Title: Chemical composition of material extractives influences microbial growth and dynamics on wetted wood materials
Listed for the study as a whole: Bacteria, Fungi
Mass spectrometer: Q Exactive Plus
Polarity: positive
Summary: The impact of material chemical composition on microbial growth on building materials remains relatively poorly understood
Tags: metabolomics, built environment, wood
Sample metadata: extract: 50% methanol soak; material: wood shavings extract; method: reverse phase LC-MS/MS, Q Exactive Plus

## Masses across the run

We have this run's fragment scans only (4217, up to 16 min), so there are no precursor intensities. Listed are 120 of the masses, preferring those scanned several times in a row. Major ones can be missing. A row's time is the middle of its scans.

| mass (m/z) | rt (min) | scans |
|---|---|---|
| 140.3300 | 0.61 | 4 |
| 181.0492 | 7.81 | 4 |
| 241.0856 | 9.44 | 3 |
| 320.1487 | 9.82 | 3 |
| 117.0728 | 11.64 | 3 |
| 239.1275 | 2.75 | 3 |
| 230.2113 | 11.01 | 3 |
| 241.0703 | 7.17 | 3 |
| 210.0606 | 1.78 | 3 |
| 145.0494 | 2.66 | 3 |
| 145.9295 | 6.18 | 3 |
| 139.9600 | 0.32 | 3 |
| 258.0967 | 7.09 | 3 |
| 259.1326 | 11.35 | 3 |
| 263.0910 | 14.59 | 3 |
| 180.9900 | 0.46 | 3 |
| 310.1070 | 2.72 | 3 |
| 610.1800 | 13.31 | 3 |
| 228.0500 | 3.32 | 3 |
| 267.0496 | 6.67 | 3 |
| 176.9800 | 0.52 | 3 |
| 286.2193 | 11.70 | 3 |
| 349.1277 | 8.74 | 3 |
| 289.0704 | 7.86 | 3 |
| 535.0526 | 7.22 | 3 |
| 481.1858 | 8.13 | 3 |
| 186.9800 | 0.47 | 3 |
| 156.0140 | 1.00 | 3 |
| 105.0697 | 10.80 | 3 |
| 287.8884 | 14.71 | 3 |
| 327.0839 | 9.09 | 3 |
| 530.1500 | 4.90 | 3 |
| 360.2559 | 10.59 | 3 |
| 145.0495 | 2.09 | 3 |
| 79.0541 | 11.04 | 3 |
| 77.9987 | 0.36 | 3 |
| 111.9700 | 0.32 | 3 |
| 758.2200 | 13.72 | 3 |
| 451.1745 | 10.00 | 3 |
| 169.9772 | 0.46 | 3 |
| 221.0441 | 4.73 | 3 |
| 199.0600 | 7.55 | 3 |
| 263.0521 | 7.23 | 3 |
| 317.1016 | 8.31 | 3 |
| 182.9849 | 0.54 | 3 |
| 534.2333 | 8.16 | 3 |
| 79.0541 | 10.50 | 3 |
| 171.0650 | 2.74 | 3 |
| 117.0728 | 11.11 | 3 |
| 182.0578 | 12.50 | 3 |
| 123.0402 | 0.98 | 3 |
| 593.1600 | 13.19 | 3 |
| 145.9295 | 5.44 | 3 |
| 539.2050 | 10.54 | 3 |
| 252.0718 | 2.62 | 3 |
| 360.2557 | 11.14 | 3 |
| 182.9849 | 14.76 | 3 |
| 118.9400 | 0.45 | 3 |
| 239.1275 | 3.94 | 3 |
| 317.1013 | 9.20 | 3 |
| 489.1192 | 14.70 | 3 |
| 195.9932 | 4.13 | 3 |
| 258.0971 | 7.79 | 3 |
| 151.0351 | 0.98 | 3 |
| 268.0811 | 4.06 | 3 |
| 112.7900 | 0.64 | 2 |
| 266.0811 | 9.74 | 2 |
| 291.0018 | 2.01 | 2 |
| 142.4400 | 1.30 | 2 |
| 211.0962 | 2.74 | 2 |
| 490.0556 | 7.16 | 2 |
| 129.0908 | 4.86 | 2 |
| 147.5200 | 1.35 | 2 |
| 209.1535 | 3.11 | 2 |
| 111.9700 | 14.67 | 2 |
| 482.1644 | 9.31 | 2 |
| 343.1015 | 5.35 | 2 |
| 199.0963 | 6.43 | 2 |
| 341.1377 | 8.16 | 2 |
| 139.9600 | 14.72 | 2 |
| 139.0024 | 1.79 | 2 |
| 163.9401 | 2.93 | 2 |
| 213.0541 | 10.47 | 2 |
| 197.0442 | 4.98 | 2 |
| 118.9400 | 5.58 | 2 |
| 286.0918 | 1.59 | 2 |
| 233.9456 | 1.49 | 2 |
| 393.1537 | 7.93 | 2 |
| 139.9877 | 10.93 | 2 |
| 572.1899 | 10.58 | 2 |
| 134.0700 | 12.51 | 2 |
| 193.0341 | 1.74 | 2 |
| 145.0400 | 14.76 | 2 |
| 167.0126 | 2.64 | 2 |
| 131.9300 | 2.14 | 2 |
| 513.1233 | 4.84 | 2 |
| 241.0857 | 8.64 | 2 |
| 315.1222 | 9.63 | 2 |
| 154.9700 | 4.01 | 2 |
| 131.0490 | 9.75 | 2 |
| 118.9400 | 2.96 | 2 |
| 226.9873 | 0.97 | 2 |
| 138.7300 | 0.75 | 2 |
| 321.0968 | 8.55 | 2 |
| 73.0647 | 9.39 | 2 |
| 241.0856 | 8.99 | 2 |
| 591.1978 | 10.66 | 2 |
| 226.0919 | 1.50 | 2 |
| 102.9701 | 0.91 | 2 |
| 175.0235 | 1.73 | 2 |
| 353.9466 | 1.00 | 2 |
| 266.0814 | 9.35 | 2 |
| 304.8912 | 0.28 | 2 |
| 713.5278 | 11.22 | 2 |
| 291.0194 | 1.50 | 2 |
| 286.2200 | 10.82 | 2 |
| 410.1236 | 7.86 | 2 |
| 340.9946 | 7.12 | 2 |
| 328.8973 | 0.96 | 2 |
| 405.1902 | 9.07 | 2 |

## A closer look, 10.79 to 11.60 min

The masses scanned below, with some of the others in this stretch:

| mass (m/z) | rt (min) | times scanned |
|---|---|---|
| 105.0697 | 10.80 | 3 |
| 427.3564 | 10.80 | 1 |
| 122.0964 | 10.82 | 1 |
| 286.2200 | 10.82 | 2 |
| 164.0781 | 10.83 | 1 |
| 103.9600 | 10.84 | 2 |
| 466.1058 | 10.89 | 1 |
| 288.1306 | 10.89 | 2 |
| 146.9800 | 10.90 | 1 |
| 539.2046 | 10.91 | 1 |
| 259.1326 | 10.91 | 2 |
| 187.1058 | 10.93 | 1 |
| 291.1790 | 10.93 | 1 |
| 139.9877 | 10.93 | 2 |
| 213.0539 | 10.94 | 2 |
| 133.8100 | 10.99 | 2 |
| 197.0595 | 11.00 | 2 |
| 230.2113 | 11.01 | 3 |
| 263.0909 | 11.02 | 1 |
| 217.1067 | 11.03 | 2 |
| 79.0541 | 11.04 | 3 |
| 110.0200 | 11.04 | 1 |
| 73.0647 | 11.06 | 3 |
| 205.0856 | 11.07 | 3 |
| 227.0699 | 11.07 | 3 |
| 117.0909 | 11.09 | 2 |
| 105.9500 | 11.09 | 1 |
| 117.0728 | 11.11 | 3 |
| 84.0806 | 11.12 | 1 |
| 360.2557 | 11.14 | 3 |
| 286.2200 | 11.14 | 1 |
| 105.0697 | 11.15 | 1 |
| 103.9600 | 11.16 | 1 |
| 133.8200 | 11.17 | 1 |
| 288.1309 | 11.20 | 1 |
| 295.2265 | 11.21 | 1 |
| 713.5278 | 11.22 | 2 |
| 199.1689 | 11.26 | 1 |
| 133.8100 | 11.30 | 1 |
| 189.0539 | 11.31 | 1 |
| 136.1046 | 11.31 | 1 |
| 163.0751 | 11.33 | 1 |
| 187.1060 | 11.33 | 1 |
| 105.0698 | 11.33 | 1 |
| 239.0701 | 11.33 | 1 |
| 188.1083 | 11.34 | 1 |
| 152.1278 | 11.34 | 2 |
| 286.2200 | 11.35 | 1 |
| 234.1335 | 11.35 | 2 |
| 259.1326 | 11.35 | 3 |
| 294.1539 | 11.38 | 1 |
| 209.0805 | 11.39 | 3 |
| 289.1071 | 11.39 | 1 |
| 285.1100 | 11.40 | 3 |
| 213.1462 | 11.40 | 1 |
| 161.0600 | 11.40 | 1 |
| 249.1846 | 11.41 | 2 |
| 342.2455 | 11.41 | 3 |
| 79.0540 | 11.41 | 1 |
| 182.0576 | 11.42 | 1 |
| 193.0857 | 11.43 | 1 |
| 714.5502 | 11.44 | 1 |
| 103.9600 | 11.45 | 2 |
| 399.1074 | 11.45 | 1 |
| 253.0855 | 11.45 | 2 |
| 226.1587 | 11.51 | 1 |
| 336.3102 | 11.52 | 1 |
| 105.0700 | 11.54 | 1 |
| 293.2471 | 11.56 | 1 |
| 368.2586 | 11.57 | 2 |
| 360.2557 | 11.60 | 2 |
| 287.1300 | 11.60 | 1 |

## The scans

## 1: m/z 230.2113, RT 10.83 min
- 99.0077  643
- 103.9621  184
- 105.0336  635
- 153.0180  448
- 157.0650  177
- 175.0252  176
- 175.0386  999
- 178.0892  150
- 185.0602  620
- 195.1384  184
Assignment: Ion formula probably C13H28NO2+. This scan alone may not settle the call. Much of the strong signal is not assigned to this ion.

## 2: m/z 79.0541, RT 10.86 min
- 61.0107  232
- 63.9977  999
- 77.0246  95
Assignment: Ion formula probably C6H7+. May be an in-source fragment.

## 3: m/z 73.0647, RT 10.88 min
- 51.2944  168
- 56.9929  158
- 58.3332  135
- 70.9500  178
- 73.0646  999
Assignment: Composition C4H9O+; not identified further. This scan alone may not settle the call.

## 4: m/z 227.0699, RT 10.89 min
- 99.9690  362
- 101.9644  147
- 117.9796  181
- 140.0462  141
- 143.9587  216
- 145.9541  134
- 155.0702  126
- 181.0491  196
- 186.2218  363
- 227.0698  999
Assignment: Ion formula probably C14H11O3+. This scan alone may not settle the call. Much of the strong signal is not assigned to this ion.

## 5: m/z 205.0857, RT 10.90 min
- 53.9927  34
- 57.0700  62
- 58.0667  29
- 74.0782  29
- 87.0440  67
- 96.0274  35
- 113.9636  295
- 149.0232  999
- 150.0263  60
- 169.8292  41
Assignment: [M+H-H2O]+ of C12H14O4; a weak lead is Monobutyl phthalate, CCCCOC(=O)c1ccccc1C(=O)O or something close to it. This scan alone may not settle the call. (p = 0.53).
Structure candidates for C12H14O4 [M+H-H2O]+, most likely first:
Monobutyl phthalate, CCCCOC(=O)c1ccccc1C(=O)O (0.40)
something else (0.60)
Peaks:
149.0232 C8H5O3+ (C4H8 lost)
87.0440 C4H7O2+
57.0700 C4H9+

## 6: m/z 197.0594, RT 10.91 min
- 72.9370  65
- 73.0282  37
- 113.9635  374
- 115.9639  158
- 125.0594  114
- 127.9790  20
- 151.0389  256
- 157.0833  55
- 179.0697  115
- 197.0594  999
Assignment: Ion formula probably C13H9O2+. May be an in-source fragment.

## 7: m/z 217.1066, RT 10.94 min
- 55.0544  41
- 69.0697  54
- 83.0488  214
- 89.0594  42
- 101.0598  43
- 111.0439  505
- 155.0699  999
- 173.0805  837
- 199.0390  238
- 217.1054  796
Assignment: Tentatively Lactone G (AA-DEG), O=C1CCCCC(=O)OCCOCCO1 (C10H16O5, [M+H]+). (p = 0.66).
Structure candidates, most likely first:
Lactone G (AA-DEG), O=C1CCCCC(=O)OCCOCCO1 as [M+H]+ (0.66)
bis(2-hydroxyethyl) hexanedioate, O=C(CCCCC(=O)OCCO)OCCO as [M+H-H2O]+ (0.07)
6-[2-(2-hydroxyethoxy)ethoxy]-6-oxohexanoic acid, O=C(O)CCCCC(=O)OCCOCCO as [M+H-H2O]+ (0.06)
something else (0.21)
Peaks:
217.1054 C10H17O5+ precursor
173.0805 C8H13O4+ (C2H4O lost)
155.0699 C8H11O3+ (C2H6O2 lost)
111.0439 C6H7O2+
101.0598 C5H9O2+
89.0594 C4H9O2+
83.0488 C5H7O+
69.0697 C5H9+
55.0544 C4H7+

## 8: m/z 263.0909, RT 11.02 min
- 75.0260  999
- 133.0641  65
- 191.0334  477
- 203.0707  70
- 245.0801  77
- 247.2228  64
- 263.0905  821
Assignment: Ion C14H15O5+, likely [M+H]+ of C14H14O5; structure open.

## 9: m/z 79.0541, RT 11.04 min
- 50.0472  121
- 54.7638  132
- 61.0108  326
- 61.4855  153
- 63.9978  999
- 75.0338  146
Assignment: Ion formula probably C6H7+. May be an in-source fragment.

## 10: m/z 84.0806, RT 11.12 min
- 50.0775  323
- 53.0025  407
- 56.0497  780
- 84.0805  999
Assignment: Ion C5H10N+, likely [M+H]+ of C5H9N; structure open. (p = 0.76).
Structure candidates for C5H9N [M+H]+, most likely first:
Pentanenitrile, CCCCC#N (0.25)
2-Methylbutyronitrile, CCC(C)C#N (0.09)
1-methyl-1-azaspiro[2.2]pentane, CN1CC12CC2 (0.06)
something else (0.60)
Peaks:
84.0805 C5H10N+ precursor
56.0497 C3H6N+ (C2H4 lost)

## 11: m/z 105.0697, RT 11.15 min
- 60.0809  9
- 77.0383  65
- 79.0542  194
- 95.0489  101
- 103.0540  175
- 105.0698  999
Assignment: Composition C8H9+; not identified further.

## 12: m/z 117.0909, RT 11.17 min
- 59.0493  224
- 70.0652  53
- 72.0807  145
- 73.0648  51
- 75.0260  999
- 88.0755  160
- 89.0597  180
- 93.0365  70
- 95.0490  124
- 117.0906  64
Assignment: Ion formula probably C6H13O2+. This ion alone may not settle the call. Much of the strong signal is not assigned to this ion.

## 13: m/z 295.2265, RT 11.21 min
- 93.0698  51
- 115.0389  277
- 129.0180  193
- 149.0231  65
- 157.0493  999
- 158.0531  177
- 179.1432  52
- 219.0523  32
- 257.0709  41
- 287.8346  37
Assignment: Ion formula probably C18H31O3+. This scan alone may not settle the call. Much of the strong signal is not assigned to this ion.

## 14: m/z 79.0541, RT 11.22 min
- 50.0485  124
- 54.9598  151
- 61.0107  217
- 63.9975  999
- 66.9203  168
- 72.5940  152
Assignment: Ion formula probably C6H7+. May be an in-source fragment.

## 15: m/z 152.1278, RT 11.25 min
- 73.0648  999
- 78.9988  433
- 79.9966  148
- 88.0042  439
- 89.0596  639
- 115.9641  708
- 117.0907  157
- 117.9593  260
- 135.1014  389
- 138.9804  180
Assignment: Tentatively 2-(2-Ethoxyethoxy)ethanol, CCOCCOCCO (C6H14O3, [M+NH4]+). Much of the strong signal is not assigned to this ion.

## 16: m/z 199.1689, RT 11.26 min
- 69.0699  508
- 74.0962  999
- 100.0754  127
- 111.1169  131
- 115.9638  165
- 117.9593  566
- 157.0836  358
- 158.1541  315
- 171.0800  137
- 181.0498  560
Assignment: Ion formula probably C12H23O2+. Much of the strong signal is not assigned to this ion.

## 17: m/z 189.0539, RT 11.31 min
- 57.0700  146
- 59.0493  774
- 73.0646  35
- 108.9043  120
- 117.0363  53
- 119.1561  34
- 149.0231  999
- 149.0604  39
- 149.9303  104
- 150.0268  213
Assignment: Ion formula probably C9H10NaO3+. This ion alone may not settle the call.

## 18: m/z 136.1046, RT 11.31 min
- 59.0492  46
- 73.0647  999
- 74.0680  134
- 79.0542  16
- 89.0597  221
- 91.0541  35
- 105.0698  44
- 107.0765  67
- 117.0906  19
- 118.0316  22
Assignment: Tentatively 2-(2-Ethoxyethoxy)ethanol, CCOCCOCCO (C6H14O3, [M+H]+). (p = 0.67) Likely class: Organooxygen compounds. What was isolated is the M+1 isotope of that ion.

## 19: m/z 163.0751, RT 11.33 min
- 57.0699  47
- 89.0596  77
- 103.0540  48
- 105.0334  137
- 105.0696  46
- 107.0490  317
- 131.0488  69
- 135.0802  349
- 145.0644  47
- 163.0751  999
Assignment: Composition C10H11O2+; not identified further. (p = 1.00).
Peaks:
163.0751 C10H11O2+ precursor
145.0644 C10H9O+ (H2O lost)
135.0802 C9H11O+ (CO lost)
131.0488 C9H7O+ (CH4O lost)
107.0490 C7H7O+ (C3H4O lost)
105.0696 C8H9+ (C2H2O2 lost)
105.0334 C7H5O+ (C3H6O lost)
103.0540 C8H7+ (C2H4O2 lost)

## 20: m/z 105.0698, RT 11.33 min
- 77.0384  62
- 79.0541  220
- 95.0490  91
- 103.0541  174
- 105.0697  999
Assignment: Composition C8H9+; not identified further. (p = 1.00).
Peaks:
105.0697 C8H9+ precursor
79.0541 C6H7+ (C2H2 lost)
77.0384 C6H5+ (C2H4 lost)

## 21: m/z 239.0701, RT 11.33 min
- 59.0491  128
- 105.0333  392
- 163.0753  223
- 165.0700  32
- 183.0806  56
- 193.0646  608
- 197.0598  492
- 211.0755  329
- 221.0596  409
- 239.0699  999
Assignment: Composition C15H11O3+; not identified further. (p = 1.00).
Structure candidates for C15H10O3 [M+H]+, most likely first:
1-Hydroxy-2-methylanthraquinone, Cc1ccc2c(c1O)C(=O)c1ccccc1C2=O (0.04)
Pachybasin, Cc1cc(O)c2c(c1)C(=O)c1ccccc1C2=O (0.03)
O=C1C2=C(C(=O)c3ccccc31)C1CC=CC1O2 (0.03)
something else (0.90)
Peaks:
239.0699 C15H11O3+ precursor
221.0596 C15H9O2+ (H2O lost)
211.0755 C14H11O2+ (CO lost)
197.0598 C13H9O2+ (C2H2O lost)
193.0646 C14H9O+ (CH2O2 lost)
183.0806 C13H11O+ (C2O2 lost)
165.0700 C13H9+ (C2H2O3 lost)
105.0333 C7H5O+

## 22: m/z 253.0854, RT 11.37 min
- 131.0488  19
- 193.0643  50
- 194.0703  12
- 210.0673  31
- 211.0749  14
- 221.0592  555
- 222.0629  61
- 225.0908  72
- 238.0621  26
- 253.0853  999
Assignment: Composition C16H13O3+; not identified further. (p = 0.99).
Peaks:
253.0853 C16H13O3+ precursor
225.0908 C15H13O2+ (CO lost)
221.0592 C15H9O2+ (CH4O lost)
193.0643 C14H9O+ (C2H4O2 lost)

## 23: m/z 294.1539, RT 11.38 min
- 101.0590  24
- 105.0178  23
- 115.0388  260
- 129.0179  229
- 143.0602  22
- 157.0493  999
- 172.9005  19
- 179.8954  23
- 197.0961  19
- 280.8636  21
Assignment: [M+NH4]+ of C12H20O7, probably Triethyl citrate, CCOC(=O)CC(O)(CC(=O)OCC)C(=O)OCC. (p = 0.87). Likely class: Carboxylic acids and derivatives.
Structure candidates for C12H20O7 [M+NH4]+, most likely first:
Triethyl citrate, CCOC(=O)CC(O)(CC(=O)OCC)C(=O)OCC (0.87)
something else (0.13)
Peaks:
157.0493 C7H9O4+
129.0179 C5H5O4+
115.0388 C5H7O3+

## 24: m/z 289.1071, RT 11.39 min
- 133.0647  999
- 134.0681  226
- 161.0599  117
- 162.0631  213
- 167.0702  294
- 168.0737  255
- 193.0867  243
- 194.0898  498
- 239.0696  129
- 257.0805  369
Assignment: Ion C16H17O5+, likely [M+H]+ of C16H16O5; structure open. This scan alone may not settle the call. (p = 0.77).
Peaks:
257.0805 C15H13O4+ (CH4O lost)
239.0696 C15H11O3+
193.0867 C11H13O3+ (C5H4O2 lost)
167.0702 C9H11O3+
161.0599 C10H9O2+
133.0647 C9H9O+

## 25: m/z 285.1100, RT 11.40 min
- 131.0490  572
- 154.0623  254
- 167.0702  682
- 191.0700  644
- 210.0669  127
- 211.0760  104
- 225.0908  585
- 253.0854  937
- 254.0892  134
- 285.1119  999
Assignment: Composition C17H17O4+; not identified further. (p = 1.00).
Peaks:
285.1119 C17H17O4+ precursor
253.0854 C16H13O3+ (CH4O lost)
225.0908 C15H13O2+ (C2H4O2 lost)
211.0760 C14H11O2+ (C3H6O2 lost)
191.0700 C11H11O3+ (C6H6O lost)
167.0702 C9H11O3+
131.0490 C9H7O+

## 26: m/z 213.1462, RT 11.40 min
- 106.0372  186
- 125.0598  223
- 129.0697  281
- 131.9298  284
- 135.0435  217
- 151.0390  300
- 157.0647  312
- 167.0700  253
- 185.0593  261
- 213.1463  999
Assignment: Composition C10H22NaO3+; not identified further. This ion alone may not settle the call.

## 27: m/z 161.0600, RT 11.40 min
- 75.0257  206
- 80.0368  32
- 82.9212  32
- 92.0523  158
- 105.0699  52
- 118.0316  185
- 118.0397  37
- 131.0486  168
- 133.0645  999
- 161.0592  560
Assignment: Ion C10H9O2+, likely [M+H]+ of C10H8O2; structure open. (p = 0.95).
Structure candidates for C10H8O2 [M+H]+, most likely first:
4-Methylcoumarin, Cc1cc(=O)oc2ccccc12 (0.23)
6-methylcyclopenta[c]pyran-7-carbaldehyde, Cc1cc2ccocc-2c1C=O (0.05)
something else (0.72)
Peaks:
161.0592 C10H9O2+ precursor
133.0645 C9H9O+ (CO lost)
131.0486 C9H7O+ (CH2O lost)
105.0699 C8H9+ (C2O2 lost)

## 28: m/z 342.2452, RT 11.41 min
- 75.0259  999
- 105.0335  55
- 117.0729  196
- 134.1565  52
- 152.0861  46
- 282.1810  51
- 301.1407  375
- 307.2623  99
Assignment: Ion formula probably C19H36NO2S+. This scan alone may not settle the call. (p = 0.75).
Peaks:
117.0729 C6H13S+
105.0335 C7H5O+
75.0259 C3H7S+

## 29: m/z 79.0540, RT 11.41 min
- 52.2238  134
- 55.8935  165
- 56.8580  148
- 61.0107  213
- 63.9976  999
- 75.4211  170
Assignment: Composition C6H7+; not identified further. May be an in-source fragment. Much of the strong signal is not assigned to this ion.

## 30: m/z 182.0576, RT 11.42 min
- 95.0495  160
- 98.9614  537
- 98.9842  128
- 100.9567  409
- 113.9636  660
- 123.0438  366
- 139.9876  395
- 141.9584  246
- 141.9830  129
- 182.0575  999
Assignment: Reads as inorganic or metal-containing ion. (p = 0.80)

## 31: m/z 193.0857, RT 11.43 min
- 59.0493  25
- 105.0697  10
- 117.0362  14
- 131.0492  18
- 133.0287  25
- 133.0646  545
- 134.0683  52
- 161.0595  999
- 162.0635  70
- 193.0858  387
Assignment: Composition C11H13O3+; not identified further. (p = 1.00). Likely class: Phenols.
Peaks:
193.0858 C11H13O3+ precursor
161.0595 C10H9O2+ (CH4O lost)
133.0646 C9H9O+ (C2H4O2 lost)

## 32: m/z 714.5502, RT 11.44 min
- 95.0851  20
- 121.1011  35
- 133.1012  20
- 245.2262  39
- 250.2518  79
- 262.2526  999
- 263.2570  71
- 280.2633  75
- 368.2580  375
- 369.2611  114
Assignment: A weak lead: HexCer 34:2;O3, C40H75NO9, [M+H]+. (p = 0.68).
Peaks:
368.2580 C24H34NO2+
280.2633 C18H34NO+
262.2526 C18H32N+
250.2518 C17H32N+

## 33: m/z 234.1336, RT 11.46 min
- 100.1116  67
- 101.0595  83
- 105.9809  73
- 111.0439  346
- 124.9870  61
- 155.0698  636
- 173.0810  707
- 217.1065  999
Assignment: [M+NH4]+ of C10H16O5, probably Lactone G (AA-DEG), O=C1CCCCC(=O)OCCOCCO1. (p = 0.84).
Structure candidates for C10H16O5 [M+NH4]+, most likely first:
Lactone G (AA-DEG), O=C1CCCCC(=O)OCCOCCO1 (0.84)
something else (0.16)
Peaks:
217.1065 C10H17O5+ (NH3 lost)
173.0810 C8H13O4+ (C2H7NO lost)
155.0698 C8H11O3+
111.0439 C6H7O2+
101.0595 C5H9O2+

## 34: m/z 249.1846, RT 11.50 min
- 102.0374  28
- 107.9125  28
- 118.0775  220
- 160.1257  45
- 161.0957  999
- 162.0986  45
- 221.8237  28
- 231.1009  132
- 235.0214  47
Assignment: Composition C16H25O2+; not identified further. May be an in-source fragment. (p = 0.98).
Peaks:
161.0957 C11H13O+ (C5H12O lost)

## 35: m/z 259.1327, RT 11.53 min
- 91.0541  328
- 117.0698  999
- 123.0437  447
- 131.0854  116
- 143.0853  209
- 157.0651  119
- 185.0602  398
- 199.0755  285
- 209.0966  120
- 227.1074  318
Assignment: Ion formula probably C16H19O3+. (p = 0.84).
Peaks:
227.1074 C15H15O2+ (CH4O lost)
209.0966 C15H13O+
199.0755 C13H11O2+ (C3H8O lost)
185.0602 C12H9O2+ (C4H10O lost)
157.0651 C11H9O+
143.0853 C11H11+
131.0854 C10H11+
123.0437 C7H7O2+
117.0698 C9H9+
91.0541 C7H7+

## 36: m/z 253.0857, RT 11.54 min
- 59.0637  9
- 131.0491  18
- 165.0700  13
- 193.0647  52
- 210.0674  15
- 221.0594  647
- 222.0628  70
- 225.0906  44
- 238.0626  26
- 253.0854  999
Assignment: Composition C16H13O3+; not identified further. (p = 0.99).
Peaks:
253.0854 C16H13O3+ precursor
225.0906 C15H13O2+ (CO lost)
221.0594 C15H9O2+ (CH4O lost)
193.0647 C14H9O+ (C2H4O2 lost)

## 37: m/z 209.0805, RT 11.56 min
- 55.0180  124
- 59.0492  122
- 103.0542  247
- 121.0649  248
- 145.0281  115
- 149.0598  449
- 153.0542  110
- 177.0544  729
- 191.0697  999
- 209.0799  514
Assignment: Tentatively Sinapaldehyde, COc1cc(C=CC=O)cc(OC)c1O (C11H12O4, [M+H]+). (p = 0.59). Likely class: Phenols.
Structure candidates for C11H12O4 [M+H]+, most likely first:
Sinapaldehyde, COc1cc(C=CC=O)cc(OC)c1O (0.59)
something else (0.41)
Peaks:
209.0799 C11H13O4+ precursor
191.0697 C11H11O3+ (H2O lost)
177.0544 C10H9O3+ (CH4O lost)
153.0542 C8H9O3+ (C3H4O lost)
149.0598 C9H9O2+ (C2H4O2 lost)
145.0281 C9H5O2+
121.0649 C8H9O+ (C3H4O3 lost)
103.0542 C8H7+
59.0492 C3H7O+
55.0180 C3H3O+

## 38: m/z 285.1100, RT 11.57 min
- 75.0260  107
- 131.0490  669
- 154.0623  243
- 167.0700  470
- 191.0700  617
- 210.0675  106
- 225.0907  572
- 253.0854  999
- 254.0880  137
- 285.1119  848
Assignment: Composition C17H17O4+; not identified further. (p = 1.00).
Peaks:
285.1119 C17H17O4+ precursor
253.0854 C16H13O3+ (CH4O lost)
225.0907 C15H13O2+ (C2H4O2 lost)
191.0700 C11H11O3+ (C6H6O lost)
167.0700 C9H11O3+
131.0490 C9H7O+

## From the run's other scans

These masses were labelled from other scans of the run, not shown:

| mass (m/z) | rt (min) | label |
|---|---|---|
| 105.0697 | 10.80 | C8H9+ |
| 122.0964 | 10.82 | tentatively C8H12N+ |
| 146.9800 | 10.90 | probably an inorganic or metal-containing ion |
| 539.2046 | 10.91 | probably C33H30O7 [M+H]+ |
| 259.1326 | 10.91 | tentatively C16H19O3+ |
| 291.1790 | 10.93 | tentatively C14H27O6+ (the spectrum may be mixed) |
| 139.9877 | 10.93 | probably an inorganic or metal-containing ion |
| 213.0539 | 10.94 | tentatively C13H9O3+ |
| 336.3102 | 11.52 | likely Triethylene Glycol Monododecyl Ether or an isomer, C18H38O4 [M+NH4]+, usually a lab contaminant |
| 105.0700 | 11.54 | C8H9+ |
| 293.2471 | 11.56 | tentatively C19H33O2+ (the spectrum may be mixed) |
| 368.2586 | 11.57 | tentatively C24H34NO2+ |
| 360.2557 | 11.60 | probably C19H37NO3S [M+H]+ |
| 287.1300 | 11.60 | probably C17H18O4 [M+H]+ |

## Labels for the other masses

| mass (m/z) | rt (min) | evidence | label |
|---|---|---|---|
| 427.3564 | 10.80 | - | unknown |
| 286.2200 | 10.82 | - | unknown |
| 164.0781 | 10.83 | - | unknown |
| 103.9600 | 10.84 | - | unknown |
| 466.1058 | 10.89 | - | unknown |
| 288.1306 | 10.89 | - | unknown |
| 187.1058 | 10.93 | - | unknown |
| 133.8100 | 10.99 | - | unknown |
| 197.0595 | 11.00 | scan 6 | tentatively C13H9O2+ |
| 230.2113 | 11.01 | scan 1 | tentatively C13H28NO2+ (the spectrum may be mixed) |
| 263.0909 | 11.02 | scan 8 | probably C14H14O5 [M+H]+ |
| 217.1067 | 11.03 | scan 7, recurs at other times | tentatively Lactone G (AA-DEG), C10H16O5 [M+H]+, usually a lab contaminant (perhaps background, or a peak's tail) |
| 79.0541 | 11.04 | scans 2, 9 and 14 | tentatively C6H7+ |
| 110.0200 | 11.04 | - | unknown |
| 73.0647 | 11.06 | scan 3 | probably C4H9O+ |
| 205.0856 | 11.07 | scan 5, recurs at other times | tentatively Monobutyl phthalate or an isomer, C12H14O4 [M+H-H2O]+, usually a lab contaminant (perhaps background, or a peak's tail) |
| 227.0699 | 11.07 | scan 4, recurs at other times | tentatively C14H11O3+ (the spectrum may be mixed) (perhaps background, or a peak's tail) |
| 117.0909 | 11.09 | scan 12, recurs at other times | tentatively C6H13O2+ (the spectrum may be mixed) (perhaps background, or a peak's tail) |
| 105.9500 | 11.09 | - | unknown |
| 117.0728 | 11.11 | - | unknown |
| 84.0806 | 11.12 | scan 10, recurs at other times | probably C5H9N [M+H]+ (perhaps background, or a peak's tail) |
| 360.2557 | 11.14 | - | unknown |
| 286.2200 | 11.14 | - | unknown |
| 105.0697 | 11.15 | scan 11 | probably C8H9+ |
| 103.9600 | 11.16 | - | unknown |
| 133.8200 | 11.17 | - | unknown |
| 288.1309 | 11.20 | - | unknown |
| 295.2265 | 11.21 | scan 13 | tentatively C18H31O3+ (the spectrum may be mixed) |
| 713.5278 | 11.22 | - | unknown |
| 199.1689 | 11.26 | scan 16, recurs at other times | tentatively C12H23O2+ (the spectrum may be mixed) (perhaps background, or a peak's tail) |
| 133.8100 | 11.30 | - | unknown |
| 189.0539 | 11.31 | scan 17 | tentatively C9H10NaO3+ |
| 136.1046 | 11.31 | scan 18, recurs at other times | perhaps an isotope peak of C6H15O3+ (perhaps background, or a peak's tail) |
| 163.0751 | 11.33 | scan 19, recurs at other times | C10H11O2+ (perhaps background, or a peak's tail) |
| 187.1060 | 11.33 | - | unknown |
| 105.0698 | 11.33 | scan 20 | C8H9+ |
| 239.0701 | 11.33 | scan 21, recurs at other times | C15H11O3+ (perhaps background, or a peak's tail) |
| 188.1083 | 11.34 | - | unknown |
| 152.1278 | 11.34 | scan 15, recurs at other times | tentatively 2-(2-Ethoxyethoxy)ethanol, C6H14O3 [M+NH4]+ (the spectrum may be mixed), usually a lab contaminant (perhaps background, or a peak's tail) |
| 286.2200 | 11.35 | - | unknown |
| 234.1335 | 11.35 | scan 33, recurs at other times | likely Lactone G (AA-DEG), C10H16O5 [M+NH4]+, usually a lab contaminant (perhaps background, or a peak's tail) |
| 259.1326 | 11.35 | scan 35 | tentatively C16H19O3+ |
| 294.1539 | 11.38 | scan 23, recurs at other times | likely Triethyl citrate, C12H20O7 [M+NH4]+, usually a lab contaminant (perhaps background, or a peak's tail) |
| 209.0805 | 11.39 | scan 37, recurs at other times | tentatively Sinapaldehyde, C11H12O4 [M+H]+ (perhaps background, or a peak's tail) |
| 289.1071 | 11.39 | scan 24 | probably C16H16O5 [M+H]+ |
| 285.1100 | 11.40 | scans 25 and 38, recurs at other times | C17H17O4+ (perhaps background, or a peak's tail) |
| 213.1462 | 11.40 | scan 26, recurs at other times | probably C10H22NaO3+ (perhaps background, or a peak's tail) |
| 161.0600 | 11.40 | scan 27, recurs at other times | probably C10H8O2 [M+H]+ (perhaps background, or a peak's tail) |
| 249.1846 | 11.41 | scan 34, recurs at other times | C16H25O2+ (perhaps background, or a peak's tail) |
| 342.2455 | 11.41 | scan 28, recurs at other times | tentatively C19H36NO2S+ (perhaps background, or a peak's tail) |
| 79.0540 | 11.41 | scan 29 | probably C6H7+ (the spectrum may be mixed) |
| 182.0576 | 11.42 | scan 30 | probably an inorganic or metal-containing ion |
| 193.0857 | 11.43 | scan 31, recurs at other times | C11H13O3+ (perhaps background, or a peak's tail) |
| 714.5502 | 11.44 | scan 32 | tentatively HexCer 34:2;O3, C40H75NO9 [M+H]+ |
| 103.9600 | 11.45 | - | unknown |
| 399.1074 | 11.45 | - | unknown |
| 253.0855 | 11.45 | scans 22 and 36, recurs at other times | C16H13O3+ (perhaps background, or a peak's tail) |
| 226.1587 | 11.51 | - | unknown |